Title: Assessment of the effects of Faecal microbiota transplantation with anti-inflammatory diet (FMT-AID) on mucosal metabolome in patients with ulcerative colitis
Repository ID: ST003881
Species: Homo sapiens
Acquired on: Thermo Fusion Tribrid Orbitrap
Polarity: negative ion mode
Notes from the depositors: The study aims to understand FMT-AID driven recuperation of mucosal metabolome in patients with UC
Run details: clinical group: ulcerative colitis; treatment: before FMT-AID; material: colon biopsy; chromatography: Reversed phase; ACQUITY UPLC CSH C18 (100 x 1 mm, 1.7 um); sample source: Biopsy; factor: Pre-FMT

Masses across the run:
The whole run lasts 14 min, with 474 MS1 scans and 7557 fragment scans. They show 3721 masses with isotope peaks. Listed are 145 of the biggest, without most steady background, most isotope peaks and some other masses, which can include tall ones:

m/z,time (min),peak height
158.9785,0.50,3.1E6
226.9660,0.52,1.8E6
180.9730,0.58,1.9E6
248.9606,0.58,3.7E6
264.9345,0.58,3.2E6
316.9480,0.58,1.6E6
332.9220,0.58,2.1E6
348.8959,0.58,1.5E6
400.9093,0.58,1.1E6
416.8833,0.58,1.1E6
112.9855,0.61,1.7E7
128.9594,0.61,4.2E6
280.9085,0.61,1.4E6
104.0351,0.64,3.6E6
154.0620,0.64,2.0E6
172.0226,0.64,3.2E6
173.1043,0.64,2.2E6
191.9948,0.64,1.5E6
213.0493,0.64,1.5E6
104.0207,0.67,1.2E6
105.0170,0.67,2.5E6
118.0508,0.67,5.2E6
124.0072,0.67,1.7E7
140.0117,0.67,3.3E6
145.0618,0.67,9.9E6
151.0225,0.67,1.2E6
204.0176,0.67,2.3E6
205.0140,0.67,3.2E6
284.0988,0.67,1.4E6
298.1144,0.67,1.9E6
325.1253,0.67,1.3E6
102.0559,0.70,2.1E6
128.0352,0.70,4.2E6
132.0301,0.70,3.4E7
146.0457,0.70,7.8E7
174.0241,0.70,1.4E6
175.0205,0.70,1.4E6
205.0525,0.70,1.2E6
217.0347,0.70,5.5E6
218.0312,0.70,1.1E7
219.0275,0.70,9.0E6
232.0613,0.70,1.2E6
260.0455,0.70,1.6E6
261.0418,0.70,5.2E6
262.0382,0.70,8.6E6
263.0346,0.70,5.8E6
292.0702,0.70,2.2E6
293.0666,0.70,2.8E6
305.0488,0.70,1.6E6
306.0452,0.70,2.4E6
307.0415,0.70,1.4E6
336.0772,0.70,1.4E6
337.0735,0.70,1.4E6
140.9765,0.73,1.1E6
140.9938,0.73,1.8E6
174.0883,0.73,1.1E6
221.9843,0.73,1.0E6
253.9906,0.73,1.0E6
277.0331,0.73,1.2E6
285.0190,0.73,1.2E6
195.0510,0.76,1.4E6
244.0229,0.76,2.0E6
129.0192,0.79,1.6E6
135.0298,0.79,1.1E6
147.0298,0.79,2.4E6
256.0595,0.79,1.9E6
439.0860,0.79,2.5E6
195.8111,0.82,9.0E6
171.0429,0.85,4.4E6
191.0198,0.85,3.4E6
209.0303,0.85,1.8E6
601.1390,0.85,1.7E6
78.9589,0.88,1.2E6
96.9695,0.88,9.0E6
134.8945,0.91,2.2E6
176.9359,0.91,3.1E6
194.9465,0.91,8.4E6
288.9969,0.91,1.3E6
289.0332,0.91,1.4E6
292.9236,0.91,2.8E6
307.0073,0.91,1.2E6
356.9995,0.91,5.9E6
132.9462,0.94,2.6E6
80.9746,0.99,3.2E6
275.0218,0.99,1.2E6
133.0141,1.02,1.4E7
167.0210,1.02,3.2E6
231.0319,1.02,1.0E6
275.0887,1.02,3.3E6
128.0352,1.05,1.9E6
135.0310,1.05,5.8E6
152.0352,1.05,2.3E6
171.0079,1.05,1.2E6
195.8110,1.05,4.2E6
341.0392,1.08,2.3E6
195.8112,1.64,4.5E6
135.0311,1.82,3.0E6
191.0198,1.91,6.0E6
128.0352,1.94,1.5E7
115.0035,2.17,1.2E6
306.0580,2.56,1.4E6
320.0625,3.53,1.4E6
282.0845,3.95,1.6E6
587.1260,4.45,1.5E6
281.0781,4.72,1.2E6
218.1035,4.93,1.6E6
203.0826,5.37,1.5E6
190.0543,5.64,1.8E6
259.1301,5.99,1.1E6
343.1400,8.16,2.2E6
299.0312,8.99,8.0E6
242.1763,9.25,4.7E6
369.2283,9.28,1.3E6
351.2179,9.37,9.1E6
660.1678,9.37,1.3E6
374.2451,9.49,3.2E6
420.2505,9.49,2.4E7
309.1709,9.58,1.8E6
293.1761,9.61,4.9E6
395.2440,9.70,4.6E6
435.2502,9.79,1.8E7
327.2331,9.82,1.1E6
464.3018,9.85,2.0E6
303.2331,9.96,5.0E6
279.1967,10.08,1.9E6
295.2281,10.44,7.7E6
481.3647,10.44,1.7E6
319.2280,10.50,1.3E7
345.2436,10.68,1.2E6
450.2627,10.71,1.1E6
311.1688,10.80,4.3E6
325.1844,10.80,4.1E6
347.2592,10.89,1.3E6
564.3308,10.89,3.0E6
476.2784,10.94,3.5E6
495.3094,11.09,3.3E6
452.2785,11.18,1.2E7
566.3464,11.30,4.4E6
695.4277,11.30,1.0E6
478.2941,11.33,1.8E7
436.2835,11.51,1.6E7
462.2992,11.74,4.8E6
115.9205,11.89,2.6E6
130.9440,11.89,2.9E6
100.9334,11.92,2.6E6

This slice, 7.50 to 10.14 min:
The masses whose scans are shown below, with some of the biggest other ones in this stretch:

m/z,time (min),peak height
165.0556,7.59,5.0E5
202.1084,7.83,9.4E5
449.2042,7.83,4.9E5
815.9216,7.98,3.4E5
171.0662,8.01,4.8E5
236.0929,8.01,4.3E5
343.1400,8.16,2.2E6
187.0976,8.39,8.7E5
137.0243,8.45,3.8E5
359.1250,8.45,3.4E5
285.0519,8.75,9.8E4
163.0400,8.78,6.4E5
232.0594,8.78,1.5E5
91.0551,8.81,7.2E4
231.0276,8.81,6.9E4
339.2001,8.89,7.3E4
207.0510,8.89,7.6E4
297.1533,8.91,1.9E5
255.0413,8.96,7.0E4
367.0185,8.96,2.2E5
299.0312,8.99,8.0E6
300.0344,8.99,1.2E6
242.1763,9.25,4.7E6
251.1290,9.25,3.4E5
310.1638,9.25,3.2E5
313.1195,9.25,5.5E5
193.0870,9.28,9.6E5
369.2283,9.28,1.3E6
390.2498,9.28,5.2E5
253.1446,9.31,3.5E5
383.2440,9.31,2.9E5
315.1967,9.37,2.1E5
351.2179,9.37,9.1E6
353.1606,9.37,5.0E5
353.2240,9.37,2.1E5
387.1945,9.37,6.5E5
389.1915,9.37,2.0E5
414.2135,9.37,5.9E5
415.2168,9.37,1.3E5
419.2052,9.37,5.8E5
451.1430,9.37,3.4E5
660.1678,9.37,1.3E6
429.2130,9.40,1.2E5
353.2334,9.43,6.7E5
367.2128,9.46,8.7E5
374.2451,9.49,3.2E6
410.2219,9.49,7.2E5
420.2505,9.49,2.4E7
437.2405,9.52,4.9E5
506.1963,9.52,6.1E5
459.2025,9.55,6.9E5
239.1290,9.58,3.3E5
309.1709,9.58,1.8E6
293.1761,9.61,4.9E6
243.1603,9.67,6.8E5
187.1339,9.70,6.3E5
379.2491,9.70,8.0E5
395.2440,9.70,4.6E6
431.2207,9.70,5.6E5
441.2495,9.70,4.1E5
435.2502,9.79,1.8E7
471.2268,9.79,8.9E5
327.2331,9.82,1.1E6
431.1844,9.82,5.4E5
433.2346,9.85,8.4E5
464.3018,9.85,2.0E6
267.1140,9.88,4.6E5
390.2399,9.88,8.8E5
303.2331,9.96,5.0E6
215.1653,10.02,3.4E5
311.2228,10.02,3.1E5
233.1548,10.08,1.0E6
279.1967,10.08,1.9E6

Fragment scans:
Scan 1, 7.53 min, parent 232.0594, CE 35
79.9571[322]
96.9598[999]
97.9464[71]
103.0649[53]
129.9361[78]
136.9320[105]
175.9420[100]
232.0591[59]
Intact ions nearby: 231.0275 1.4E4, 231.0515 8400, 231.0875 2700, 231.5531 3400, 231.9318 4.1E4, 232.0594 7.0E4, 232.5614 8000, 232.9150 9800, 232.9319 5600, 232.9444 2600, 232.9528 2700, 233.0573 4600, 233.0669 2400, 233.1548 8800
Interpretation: Reads as inorganic or metal-containing ion.

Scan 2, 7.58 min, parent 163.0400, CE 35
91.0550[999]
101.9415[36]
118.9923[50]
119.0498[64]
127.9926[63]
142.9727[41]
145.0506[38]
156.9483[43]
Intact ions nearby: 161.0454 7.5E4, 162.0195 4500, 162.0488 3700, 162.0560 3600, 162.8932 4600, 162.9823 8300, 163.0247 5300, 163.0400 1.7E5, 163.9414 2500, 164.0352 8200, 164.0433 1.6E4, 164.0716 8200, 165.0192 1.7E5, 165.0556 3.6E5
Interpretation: [M-H]- of C9H8O3; best candidate, uncertain: Phenylpyruvic acid, O=C(O)C(=O)Cc1ccccc1. A better scan would help confirm this.
Peak assignments: 91.0550 = C7H7- loss of C2O3; 119.0498 = C8H7O- loss of CO2
Structure candidates for C9H8O3 [M-H]-, most likely first: Phenylpyruvic acid, O=C(O)C(=O)Cc1ccccc1 59%; something else 41%

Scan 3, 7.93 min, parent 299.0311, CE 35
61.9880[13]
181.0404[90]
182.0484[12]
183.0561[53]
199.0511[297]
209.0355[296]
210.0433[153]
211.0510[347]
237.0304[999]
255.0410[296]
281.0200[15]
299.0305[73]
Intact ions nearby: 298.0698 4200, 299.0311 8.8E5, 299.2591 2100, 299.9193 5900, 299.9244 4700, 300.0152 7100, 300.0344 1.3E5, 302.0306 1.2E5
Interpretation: [M-H]- of C14H8N2O6; best candidate, uncertain: Cinnabarinic acid, Nc1c(C(=O)O)c2nc3c(C(=O)O)cccc3oc-2cc1=O. Class: Diazanaphthalenes.
Peak assignments: 183.0561 = C11H7N2O-; 199.0511 = C11H7N2O2- loss of C3O4; 211.0510 = C12H7N2O2- loss of C2O4; 255.0410 = C13H7N2O4- loss of CO2; 299.0305 = C14H7N2O6- precursor
Structure candidates for C14H8N2O6 [M-H]-, most likely first: Cinnabarinic acid, Nc1c(C(=O)O)c2nc3c(C(=O)O)cccc3oc-2cc1=O 51%; something else 49%

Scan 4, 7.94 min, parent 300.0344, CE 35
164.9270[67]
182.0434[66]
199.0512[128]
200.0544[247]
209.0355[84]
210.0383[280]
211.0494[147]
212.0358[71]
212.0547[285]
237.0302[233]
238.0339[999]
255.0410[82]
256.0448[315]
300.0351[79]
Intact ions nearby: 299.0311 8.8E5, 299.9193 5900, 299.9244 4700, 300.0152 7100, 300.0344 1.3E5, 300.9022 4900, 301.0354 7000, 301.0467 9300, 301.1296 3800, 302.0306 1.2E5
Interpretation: Ion formula C14H7N2O6-; adduct and structure open. What was isolated is the M+1 isotope of that ion.

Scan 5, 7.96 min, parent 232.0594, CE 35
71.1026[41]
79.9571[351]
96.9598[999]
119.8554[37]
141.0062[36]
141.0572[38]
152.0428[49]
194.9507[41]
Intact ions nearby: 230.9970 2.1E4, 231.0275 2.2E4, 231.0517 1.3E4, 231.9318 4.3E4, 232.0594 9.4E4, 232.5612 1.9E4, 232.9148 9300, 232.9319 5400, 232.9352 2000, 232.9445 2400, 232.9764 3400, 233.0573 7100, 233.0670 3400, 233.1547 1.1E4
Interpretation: Reads as inorganic or metal-containing ion.

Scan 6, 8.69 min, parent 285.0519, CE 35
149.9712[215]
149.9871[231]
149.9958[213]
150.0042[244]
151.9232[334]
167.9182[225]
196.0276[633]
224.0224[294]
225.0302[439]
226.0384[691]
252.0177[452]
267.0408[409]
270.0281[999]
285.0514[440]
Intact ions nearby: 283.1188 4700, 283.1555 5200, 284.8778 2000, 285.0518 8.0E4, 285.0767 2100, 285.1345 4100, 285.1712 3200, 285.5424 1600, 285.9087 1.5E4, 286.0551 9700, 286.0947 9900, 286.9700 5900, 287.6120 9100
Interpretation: Best ion formula, uncertain: C14H9N2O5-.

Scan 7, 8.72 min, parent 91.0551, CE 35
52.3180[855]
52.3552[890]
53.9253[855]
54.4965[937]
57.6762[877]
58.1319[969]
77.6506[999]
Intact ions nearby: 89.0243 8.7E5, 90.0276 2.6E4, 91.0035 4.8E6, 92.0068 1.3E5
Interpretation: Ion formula C7H7-; adduct and structure open. Possibly formed in the source. Much of the strong signal is not assigned to this ion. The spectrum may be mixed.

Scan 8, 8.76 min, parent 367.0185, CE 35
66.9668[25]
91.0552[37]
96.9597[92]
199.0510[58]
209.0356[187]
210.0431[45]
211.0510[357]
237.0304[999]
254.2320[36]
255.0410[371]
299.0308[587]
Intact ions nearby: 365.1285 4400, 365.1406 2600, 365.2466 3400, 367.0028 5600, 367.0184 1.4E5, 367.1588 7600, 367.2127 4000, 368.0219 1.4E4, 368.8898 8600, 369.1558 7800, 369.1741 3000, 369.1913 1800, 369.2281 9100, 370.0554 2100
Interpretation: This mass peaks at the same time as that of scan 3, and together they fit one molecule, C14H8N2O6, as [M-H]- there and [M-H+HCOONa]- here. The ion is then C15H8N2NaO8-.
Peak assignments: 199.0510 = C11H7N2O2-; 211.0510 = C12H7N2O2-; 255.0410 = C13H7N2O4-

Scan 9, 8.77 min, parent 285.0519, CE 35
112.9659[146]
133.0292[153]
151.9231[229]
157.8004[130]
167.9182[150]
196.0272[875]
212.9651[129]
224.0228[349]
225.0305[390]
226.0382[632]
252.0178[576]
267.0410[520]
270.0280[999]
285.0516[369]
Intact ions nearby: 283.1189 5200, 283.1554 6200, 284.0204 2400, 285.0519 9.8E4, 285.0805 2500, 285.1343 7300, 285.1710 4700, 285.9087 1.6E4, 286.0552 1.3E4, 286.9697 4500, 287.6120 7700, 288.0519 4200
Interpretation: Best ion formula, uncertain: C14H9N2O5-.
Peak assignments: 133.0292 = C8H5O2-; 285.0516 = C14H9N2O5- precursor

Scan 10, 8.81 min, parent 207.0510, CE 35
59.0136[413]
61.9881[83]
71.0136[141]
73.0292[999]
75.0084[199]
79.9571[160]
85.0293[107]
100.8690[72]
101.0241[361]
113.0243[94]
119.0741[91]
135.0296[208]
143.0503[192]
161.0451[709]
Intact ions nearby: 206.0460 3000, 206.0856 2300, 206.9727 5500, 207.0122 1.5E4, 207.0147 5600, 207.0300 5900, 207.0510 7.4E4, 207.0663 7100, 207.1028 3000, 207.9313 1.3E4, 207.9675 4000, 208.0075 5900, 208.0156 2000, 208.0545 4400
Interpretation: Ion formula C7H11O7-; adduct and structure open.
Peak assignments: 59.0136 = C2H3O2-; 71.0136 = C3H3O2-; 73.0292 = C3H5O2-; 75.0084 = C2H3O3-; 85.0293 = C4H5O2-; 101.0241 = C4H5O3-; 113.0243 = C5H5O3- loss of C2H6O4; 135.0296 = C4H7O5- loss of C3H4O2; 161.0451 = C6H9O5- loss of CH2O2

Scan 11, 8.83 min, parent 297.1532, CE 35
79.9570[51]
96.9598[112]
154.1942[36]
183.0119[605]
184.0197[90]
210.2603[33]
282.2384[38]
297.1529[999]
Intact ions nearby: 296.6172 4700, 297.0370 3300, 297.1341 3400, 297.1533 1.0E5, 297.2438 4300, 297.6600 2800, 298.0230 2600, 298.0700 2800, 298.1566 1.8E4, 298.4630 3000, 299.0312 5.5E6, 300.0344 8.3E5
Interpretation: Ion C16H25O3S-, likely [M-H]- of C16H26O3S; structure open. Class: Benzene and substituted derivatives.
Peak assignments: 183.0119 = C8H7O3S-; 184.0197 = C8H8O3S-•; 297.1529 = C16H25O3S- precursor
Structure candidates for C16H26O3S [M-H]-, most likely first: 4-decan-3-ylbenzenesulfonic acid, CCCCCCCC(CC)c1ccc(S(=O)(=O)O)cc1 18%; 4-decan-2-ylbenzenesulfonic acid, CCCCCCCCC(C)c1ccc(S(=O)(=O)O)cc1 7%; 4-decylbenzenesulfonic acid, CCCCCCCCCCc1ccc(S(=O)(=O)O)cc1 5%; 4-decan-5-ylbenzenesulfonic acid, CCCCCC(CCCC)c1ccc(S(=O)(=O)O)cc1 4%; C10-LAS, CCCCCCC(CCC)c1ccc(S(=O)(=O)O)cc1 4%; something else 62%

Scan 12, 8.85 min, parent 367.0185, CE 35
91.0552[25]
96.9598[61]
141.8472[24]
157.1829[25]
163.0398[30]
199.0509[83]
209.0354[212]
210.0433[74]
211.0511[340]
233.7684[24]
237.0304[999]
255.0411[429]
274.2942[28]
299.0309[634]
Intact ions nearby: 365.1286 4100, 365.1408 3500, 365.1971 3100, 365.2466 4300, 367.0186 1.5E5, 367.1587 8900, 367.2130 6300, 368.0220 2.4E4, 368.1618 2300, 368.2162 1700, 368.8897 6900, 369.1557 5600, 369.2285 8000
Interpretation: This mass peaks at the same time as that of scan 3, and the two masses fit one molecule, C14H8N2O6, as [M-H]- there and [M-H+HCOONa]- here. The ion is then C15H8N2NaO8-.
Peak assignments: 199.0509 = C11H7N2O2-; 211.0511 = C12H7N2O2-; 255.0411 = C13H7N2O4-

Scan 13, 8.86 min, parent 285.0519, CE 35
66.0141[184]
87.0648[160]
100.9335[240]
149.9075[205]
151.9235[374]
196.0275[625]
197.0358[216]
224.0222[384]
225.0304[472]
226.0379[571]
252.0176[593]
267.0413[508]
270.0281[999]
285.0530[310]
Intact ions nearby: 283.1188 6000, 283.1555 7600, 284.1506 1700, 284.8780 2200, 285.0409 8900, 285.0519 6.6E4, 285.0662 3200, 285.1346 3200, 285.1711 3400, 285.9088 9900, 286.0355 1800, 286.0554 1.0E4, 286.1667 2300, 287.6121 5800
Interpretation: Best ion formula, uncertain: C14H9N2O5-.

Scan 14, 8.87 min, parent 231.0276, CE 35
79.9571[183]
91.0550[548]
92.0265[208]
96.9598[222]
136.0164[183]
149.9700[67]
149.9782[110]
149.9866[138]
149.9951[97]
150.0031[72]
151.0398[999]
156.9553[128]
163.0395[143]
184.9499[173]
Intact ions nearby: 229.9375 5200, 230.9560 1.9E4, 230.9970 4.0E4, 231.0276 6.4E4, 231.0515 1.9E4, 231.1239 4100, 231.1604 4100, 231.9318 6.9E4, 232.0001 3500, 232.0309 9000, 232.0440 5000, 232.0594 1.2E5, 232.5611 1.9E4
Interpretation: This mass peaks at the same time as that of scan 2, and the two masses fit one molecule, C9H8O3, as [M-H]- there and [M-H+HCOONa]- here. So this ion is probably C10H8NaO5-.
Peak assignments: 91.0550 = C7H7-; 92.0265 = C6H4O-•; 136.0164 = C7H4O3-•; 151.0398 = C8H7O3- loss of C2HNaO2; 163.0395 = C9H7O3- loss of CHNaO2

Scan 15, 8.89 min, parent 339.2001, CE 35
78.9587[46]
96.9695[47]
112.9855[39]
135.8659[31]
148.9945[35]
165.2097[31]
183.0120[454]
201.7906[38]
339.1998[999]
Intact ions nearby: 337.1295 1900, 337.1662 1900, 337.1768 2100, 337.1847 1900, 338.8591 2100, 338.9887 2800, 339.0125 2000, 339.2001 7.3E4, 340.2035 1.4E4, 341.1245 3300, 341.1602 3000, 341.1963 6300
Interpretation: Ion C19H31O3S-, likely [M-H]- of C19H32O3S; structure open. Class: Benzene and substituted derivatives.
Peak assignments: 183.0120 = C8H7O3S-; 339.1998 = C19H31O3S- precursor
Structure candidates for C19H32O3S [M-H]-, most likely first: 4-tridecan-3-ylbenzenesulfonic acid, CCCCCCCCCCC(CC)c1ccc(S(=O)(=O)O)cc1 8%; 4-tridecan-7-ylbenzenesulfonic acid, CCCCCCC(CCCCCC)c1ccc(S(=O)(=O)O)cc1 5%; 4-tridecan-4-ylbenzenesulfonic acid, CCCCCCCCCC(CCC)c1ccc(S(=O)(=O)O)cc1 5%; 4-tridecylbenzenesulfonic acid, CCCCCCCCCCCCCc1ccc(S(=O)(=O)O)cc1 3%; something else 79%

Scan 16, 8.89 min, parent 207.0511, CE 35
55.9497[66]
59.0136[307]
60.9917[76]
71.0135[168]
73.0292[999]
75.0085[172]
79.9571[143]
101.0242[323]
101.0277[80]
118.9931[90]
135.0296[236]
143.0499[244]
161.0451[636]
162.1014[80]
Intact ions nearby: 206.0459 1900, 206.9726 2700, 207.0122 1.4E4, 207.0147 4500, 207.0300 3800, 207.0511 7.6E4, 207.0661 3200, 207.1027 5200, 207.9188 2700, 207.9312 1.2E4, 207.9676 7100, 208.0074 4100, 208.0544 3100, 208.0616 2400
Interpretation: Ion formula C7H11O7-; adduct and structure open.
Peak assignments: 59.0136 = C2H3O2-; 71.0135 = C3H3O2-; 73.0292 = C3H5O2-; 75.0085 = C2H3O3-; 101.0242 = C4H5O3-; 135.0296 = C4H7O5- loss of C3H4O2; 161.0451 = C6H9O5- loss of CH2O2

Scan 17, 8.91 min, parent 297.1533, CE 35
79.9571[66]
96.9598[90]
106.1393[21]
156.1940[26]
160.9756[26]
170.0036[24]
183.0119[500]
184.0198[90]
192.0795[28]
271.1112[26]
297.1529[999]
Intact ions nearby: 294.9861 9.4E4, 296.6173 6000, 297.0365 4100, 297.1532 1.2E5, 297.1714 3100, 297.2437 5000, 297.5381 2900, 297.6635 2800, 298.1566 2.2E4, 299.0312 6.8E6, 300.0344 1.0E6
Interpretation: Ion C16H25O3S-, likely [M-H]- of C16H26O3S; structure open. Class: Benzene and substituted derivatives.
Peak assignments: 183.0119 = C8H7O3S-; 184.0198 = C8H8O3S-•; 297.1529 = C16H25O3S- precursor
Structure candidates for C16H26O3S [M-H]-, most likely first: 4-decan-3-ylbenzenesulfonic acid, CCCCCCCC(CC)c1ccc(S(=O)(=O)O)cc1 18%; 4-decan-2-ylbenzenesulfonic acid, CCCCCCCCC(C)c1ccc(S(=O)(=O)O)cc1 7%; 4-decylbenzenesulfonic acid, CCCCCCCCCCc1ccc(S(=O)(=O)O)cc1 5%; 4-decan-5-ylbenzenesulfonic acid, CCCCCC(CCCC)c1ccc(S(=O)(=O)O)cc1 4%; C10-LAS, CCCCCCC(CCC)c1ccc(S(=O)(=O)O)cc1 4%; something else 62%

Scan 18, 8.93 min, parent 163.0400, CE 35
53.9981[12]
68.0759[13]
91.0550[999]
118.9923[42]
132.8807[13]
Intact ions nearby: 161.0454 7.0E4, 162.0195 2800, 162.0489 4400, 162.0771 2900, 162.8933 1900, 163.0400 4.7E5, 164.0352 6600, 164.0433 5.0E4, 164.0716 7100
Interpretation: Ion C9H7O3-, likely [M-H]- of C9H8O3; structure open.
Peak assignments: 91.0550 = C7H7- loss of C2O3
Structure candidates for C9H8O3 [M-H]-, most likely first: Phenylpyruvic acid, O=C(O)C(=O)Cc1ccccc1 36%; something else 64%

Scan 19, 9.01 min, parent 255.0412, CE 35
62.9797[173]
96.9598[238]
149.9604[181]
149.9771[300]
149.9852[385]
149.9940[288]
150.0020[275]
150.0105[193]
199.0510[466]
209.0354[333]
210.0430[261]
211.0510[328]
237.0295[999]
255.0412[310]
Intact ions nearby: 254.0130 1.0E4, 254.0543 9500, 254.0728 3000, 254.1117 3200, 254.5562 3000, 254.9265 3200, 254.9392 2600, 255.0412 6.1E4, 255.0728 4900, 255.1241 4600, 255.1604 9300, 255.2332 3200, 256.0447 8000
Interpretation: This mass peaks at the same time as that of scan 3, whose fragments include this mass, so it may be a piece broken off in the ion source. Without that clue: Best ion formula, uncertain: C13H7N2O4-.
Peak assignments: 199.0510 = C11H7N2O2- loss of C2O2; 211.0510 = C12H7N2O2- loss of CO2; 255.0412 = C13H7N2O4- precursor

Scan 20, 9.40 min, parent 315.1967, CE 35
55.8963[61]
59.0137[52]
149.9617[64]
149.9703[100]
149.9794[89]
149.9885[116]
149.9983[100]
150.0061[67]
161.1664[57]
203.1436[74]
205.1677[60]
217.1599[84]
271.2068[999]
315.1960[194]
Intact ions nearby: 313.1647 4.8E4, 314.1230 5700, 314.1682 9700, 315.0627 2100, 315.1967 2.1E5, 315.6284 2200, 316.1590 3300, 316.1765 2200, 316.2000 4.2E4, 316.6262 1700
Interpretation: [M-H]- of C20H28O3; best candidate, uncertain: 15-deoxy-PGJ2, CCCCCC=CC=C1C(=O)C=CC1CC=CCCCC(=O)O.
Peak assignments: 59.0137 = C2H3O2-; 203.1436 = C14H19O-; 217.1599 = C15H21O- loss of C5H6O2; 271.2068 = C19H27O- loss of CO2; 315.1960 = C20H27O3- precursor
Structure candidates for C20H28O3 [M-H]-, most likely first: 15-deoxy-PGJ2, CCCCCC=CC=C1C(=O)C=CC1CC=CCCCC(=O)O 51%; CCC=CCC1C(=O)C=CC1CC=CCC=CCCCC(=O)O 10%; 15-deoxy-Delta(12,14)-prostaglandin A2, CCCCCC=CC=C1C=CC(=O)C1CC=CCCCC(=O)O 4%; something else 35%

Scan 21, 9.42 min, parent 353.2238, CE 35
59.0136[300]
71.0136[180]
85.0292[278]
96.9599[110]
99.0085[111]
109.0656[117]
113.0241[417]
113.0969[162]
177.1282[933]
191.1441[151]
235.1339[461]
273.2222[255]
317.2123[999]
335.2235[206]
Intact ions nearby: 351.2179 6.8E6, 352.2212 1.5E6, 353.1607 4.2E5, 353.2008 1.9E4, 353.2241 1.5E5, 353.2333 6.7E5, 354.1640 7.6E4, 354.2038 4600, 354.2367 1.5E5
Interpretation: No annotation. The spectrum may be mixed.

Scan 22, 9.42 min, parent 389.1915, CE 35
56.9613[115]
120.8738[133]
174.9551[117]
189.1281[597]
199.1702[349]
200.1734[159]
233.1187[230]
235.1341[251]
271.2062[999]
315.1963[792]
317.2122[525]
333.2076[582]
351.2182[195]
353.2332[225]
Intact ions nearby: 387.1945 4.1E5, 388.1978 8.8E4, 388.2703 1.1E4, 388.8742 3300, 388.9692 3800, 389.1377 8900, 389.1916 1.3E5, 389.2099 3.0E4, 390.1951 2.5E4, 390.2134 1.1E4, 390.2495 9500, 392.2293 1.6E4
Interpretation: [M+Cl]- of C20H32O5; probably Prostaglandin E2, CCCCCC(O)C=CC1C(O)CC(=O)C1CC=CCCCC(=O)O or a near isomer. Class: Fatty Acyls. What was isolated is the M+2 isotope of that ion.

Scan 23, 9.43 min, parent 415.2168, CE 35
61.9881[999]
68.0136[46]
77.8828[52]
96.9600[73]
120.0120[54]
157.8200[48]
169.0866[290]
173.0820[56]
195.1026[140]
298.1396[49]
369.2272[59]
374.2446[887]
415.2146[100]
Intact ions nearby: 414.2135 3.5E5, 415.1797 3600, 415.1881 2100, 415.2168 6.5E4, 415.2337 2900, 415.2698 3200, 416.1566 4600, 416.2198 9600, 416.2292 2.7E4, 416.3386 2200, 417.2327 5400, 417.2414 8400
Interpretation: Best ion formula, uncertain: C20H32NO8-. What was isolated is the M+1 isotope of that ion.

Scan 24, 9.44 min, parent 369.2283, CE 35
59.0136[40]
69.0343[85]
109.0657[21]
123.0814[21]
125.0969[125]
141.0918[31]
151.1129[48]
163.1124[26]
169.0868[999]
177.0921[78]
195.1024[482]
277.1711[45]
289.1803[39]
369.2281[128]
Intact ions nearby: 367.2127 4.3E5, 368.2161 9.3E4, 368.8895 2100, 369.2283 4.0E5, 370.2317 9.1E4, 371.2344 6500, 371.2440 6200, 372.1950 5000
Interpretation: [M-H]- of TXB2 (C20H34O6); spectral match. CCCCCC(O)C=CC1OC(O)CC(O)C1CC=CCCCC(=O)O.
Peak assignments: 59.0136 = C2H3O2- acetate or sugar cross-ring ion; 69.0343 = C4H5O-; 125.0969 = C8H13O- from *C=CC(O)CCCCC; 141.0918 = C8H13O2-; 151.1129 = C10H15O-; 169.0868 = C9H13O3-; 177.0921 = C11H13O2-; 195.1024 = C11H15O3-; 289.1803 = C18H25O3-; 369.2281 = C20H33O6- precursor

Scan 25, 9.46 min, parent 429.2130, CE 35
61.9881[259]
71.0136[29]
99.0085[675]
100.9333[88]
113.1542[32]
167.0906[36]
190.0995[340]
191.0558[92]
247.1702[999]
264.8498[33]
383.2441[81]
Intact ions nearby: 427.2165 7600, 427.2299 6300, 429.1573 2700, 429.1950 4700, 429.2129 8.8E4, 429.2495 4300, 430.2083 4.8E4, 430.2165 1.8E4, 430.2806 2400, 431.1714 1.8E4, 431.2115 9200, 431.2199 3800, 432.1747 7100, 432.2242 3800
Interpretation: Best ion formula, uncertain: C21H33O9-.
Peak assignments: 99.0085 = C4H3O3-; 190.0995 = C12H14O2-•; 191.0558 = C7H11O6-; 247.1702 = C16H23O2-

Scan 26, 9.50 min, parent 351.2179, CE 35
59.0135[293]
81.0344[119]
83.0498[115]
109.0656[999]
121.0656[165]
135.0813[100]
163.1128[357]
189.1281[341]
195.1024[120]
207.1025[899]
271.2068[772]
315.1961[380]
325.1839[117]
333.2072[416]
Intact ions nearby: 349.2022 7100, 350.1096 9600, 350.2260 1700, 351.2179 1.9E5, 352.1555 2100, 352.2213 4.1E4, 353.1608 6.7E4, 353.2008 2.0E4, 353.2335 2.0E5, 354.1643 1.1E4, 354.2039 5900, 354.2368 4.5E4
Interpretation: Tentative: Prostaglandin E2 (C20H32O5, [M-H]-), C(C)CCCC(O)C=CC1C(O)CC(=O)C1CC=CCCCC(=O)O, or a close isomer. Could also be prostaglandin h2 (CCCCCC(O)C=CC1C2CC(OO2)C1CC=CCCCC(=O)O).
Peak assignments: 59.0135 = C2H3O2-; 109.0656 = C7H9O-; 121.0656 = C8H9O-; 135.0813 = C9H11O-; 163.1128 = C11H15O-; 189.1281 = C13H17O-; 207.1025 = C12H15O3-; 271.2068 = C19H27O- loss of CH4O4; 315.1961 = C20H27O3- loss of 2 H2O; 333.2072 = C20H29O4- loss of H2O

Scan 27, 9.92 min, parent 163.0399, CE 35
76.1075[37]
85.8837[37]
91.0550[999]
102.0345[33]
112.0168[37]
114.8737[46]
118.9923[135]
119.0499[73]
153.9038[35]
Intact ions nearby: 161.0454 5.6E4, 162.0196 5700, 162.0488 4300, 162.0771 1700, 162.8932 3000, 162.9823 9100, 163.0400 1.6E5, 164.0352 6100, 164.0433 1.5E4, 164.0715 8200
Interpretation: Likely Phenylpyruvic acid, O=C(O)C(=O)Cc1ccccc1 (C9H8O3, [M-H]-).
Peak assignments: 91.0550 = C7H7- from *Cc1ccccc1; 119.0499 = C8H7O- loss of CO2
Structure candidates for C9H8O3 [M-H]-, most likely first: Phenylpyruvic acid, O=C(O)C(=O)Cc1ccccc1 87%; something else 13%

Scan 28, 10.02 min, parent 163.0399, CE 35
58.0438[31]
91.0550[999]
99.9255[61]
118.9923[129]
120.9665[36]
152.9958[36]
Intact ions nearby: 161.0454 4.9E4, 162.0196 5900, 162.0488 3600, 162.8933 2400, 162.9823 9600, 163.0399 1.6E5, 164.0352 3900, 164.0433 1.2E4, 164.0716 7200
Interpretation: Ion C9H7O3-, likely [M-H]- of C9H8O3; structure open.
Peak assignments: 91.0550 = C7H7- loss of C2O3

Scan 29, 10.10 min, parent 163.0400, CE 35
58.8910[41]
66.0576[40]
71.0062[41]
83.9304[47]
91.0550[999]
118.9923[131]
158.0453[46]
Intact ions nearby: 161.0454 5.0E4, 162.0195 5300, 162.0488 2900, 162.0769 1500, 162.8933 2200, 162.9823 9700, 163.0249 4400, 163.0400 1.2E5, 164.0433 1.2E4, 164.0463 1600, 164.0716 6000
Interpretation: Ion C9H7O3-, likely [M-H]- of C9H8O3; structure open.
Peak assignments: 91.0550 = C7H7- loss of C2O3
Structure candidates for C9H8O3 [M-H]-, most likely first: Phenylpyruvic acid, O=C(O)C(=O)Cc1ccccc1 35%; 4-oxatricyclo[5.2.1.02,6]dec-1-ene-3,5-dione, O=C1OC(=O)C2C1=C1CCC2C1 3%; something else 62%

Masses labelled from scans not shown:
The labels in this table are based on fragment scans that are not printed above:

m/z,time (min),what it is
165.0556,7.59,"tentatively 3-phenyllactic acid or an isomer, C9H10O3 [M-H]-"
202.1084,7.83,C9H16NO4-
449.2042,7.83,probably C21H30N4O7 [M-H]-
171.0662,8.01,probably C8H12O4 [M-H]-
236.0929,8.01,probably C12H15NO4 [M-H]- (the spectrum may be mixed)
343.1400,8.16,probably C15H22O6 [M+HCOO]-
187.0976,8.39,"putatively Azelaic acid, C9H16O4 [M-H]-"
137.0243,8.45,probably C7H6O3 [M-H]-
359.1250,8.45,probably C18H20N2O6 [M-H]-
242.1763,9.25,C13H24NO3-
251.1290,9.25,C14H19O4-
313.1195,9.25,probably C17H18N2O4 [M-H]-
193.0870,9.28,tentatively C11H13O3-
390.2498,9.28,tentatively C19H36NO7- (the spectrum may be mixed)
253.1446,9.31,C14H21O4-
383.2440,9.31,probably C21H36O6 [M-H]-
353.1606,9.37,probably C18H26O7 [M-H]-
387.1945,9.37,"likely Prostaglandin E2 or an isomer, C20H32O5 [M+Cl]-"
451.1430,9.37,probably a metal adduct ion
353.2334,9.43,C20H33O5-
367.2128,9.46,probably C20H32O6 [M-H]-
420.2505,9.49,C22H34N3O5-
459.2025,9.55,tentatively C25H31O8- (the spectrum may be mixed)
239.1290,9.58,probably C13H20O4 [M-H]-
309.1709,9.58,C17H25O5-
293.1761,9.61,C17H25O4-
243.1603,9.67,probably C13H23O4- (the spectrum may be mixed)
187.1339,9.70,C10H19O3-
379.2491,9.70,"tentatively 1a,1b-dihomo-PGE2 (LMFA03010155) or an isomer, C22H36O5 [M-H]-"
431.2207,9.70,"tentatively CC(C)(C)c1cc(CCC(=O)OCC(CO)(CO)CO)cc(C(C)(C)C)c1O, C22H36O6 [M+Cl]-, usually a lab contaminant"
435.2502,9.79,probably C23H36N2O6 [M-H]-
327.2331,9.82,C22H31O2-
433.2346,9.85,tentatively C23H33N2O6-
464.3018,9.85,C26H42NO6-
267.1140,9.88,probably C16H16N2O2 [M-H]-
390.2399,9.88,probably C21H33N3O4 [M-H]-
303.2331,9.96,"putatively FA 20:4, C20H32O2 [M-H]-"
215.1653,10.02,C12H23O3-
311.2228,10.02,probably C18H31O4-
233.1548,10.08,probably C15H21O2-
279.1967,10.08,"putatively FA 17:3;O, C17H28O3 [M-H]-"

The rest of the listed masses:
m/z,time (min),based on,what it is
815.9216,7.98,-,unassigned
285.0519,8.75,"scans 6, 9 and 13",tentatively C14H9N2O5-
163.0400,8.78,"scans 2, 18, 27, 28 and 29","likely Phenylpyruvic acid, C9H8O3 [M-H]-"
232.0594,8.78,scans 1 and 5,probably an inorganic or metal-containing ion
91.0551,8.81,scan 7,probably C7H7- (the spectrum may be mixed)
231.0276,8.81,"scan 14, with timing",probably [M-H+HCOONa]- of the molecule that gives 163.0400 (likely Phenylpyruvic acid)
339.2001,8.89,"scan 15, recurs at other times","probably C19H32O3S [M-H]- (perhaps background, or a peak's tail)"
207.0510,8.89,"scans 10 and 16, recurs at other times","C7H11O7- (perhaps background, or a peak's tail)"
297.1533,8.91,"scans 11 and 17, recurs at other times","probably C16H26O3S [M-H]- (perhaps background, or a peak's tail)"
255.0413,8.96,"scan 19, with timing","C13H7N2O4-, probably an in-source fragment of the molecule that gives 299.0312 (tentatively Cinnabarinic acid)"
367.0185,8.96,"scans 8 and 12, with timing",probably [M-H+HCOONa]- of the molecule that gives 299.0312 (tentatively Cinnabarinic acid)
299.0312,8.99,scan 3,"tentatively Cinnabarinic acid, C14H8N2O6 [M-H]-"
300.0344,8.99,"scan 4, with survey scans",probably an isotope peak of 299.0312
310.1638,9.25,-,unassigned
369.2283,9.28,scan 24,"putatively TXB2, C20H34O6 [M-H]-"
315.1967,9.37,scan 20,"tentatively 15-deoxy-PGJ2, C20H28O3 [M-H]-"
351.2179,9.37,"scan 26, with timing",probably [M-H]- of the molecule that gives 387.1945 (likely Prostaglandin E2 or an isomer)
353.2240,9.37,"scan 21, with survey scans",probably an isotope peak of 351.2179
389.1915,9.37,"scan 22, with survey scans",probably an isotope peak of 387.1945
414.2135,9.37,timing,probably [M+NO3]- of the molecule that gives 387.1945 (likely Prostaglandin E2 or an isomer)
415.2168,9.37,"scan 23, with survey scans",probably an isotope peak of 414.2135
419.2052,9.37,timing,probably [M-H+HCOONa]- of the molecule that gives 387.1945 (likely Prostaglandin E2 or an isomer)
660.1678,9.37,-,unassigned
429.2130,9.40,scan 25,tentatively C21H33O9-
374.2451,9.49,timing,probably [M-H]- of the molecule that gives 420.2505 (C21H33N3O3)
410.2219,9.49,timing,probably [M+Cl]- of the molecule that gives 420.2505 (C21H33N3O3)
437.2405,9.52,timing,probably [M+NO3]- of the molecule that gives 420.2505 (C21H33N3O3)
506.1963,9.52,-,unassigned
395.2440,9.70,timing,"probably [M-H]- of the molecule that gives 431.2207 (C22H36O6), usually a lab contaminant"
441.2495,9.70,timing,"probably [M+HCOO]- of the molecule that gives 431.2207 (C22H36O6), usually a lab contaminant"
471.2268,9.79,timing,probably [M+Cl]- of the molecule that gives 435.2502 (C23H36N2O6)
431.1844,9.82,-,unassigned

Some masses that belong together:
- At 8.78 min, 2 masses probably come from one molecule, likely Phenylpyruvic acid (C9H8O3): 163.0400 [M-H]- and 231.0276 [M-H+HCOONa]-.
- At 8.99 min, 3 masses probably come from one molecule, tentatively Cinnabarinic acid (C14H8N2O6): 299.0312 [M-H]-, 367.0185 [M-H+HCOONa]- and 255.0413 fragment.
- At 9.37 min, 4 masses probably come from one molecule, likely Prostaglandin E2 or an isomer (C20H32O5): 387.1945 [M+Cl]-, 351.2179 [M-H]-, 414.2135 [M+NO3]- and 419.2052 [M-H+HCOONa]-.
- At 9.49 min, 4 masses probably come from one molecule, C21H33N3O3: 420.2505 [M+HCOO]-, 374.2451 [M-H]-, 410.2219 [M+Cl]- and 437.2405 [M+NO3]-.
- At 9.70 min, 3 masses probably come from one molecule, tentatively CC(C)(C)c1cc(CCC(=O)OCC(CO)(CO)CO)cc(C(C)(C)C)c1O (C22H36O6), usually a lab contaminant: 431.2207 [M+Cl]-, 395.2440 [M-H]- and 441.2495 [M+HCOO]-.
- At 9.79 min, 2 masses probably come from one molecule, C23H36N2O6: 435.2502 [M-H]- and 471.2268 [M+Cl]-.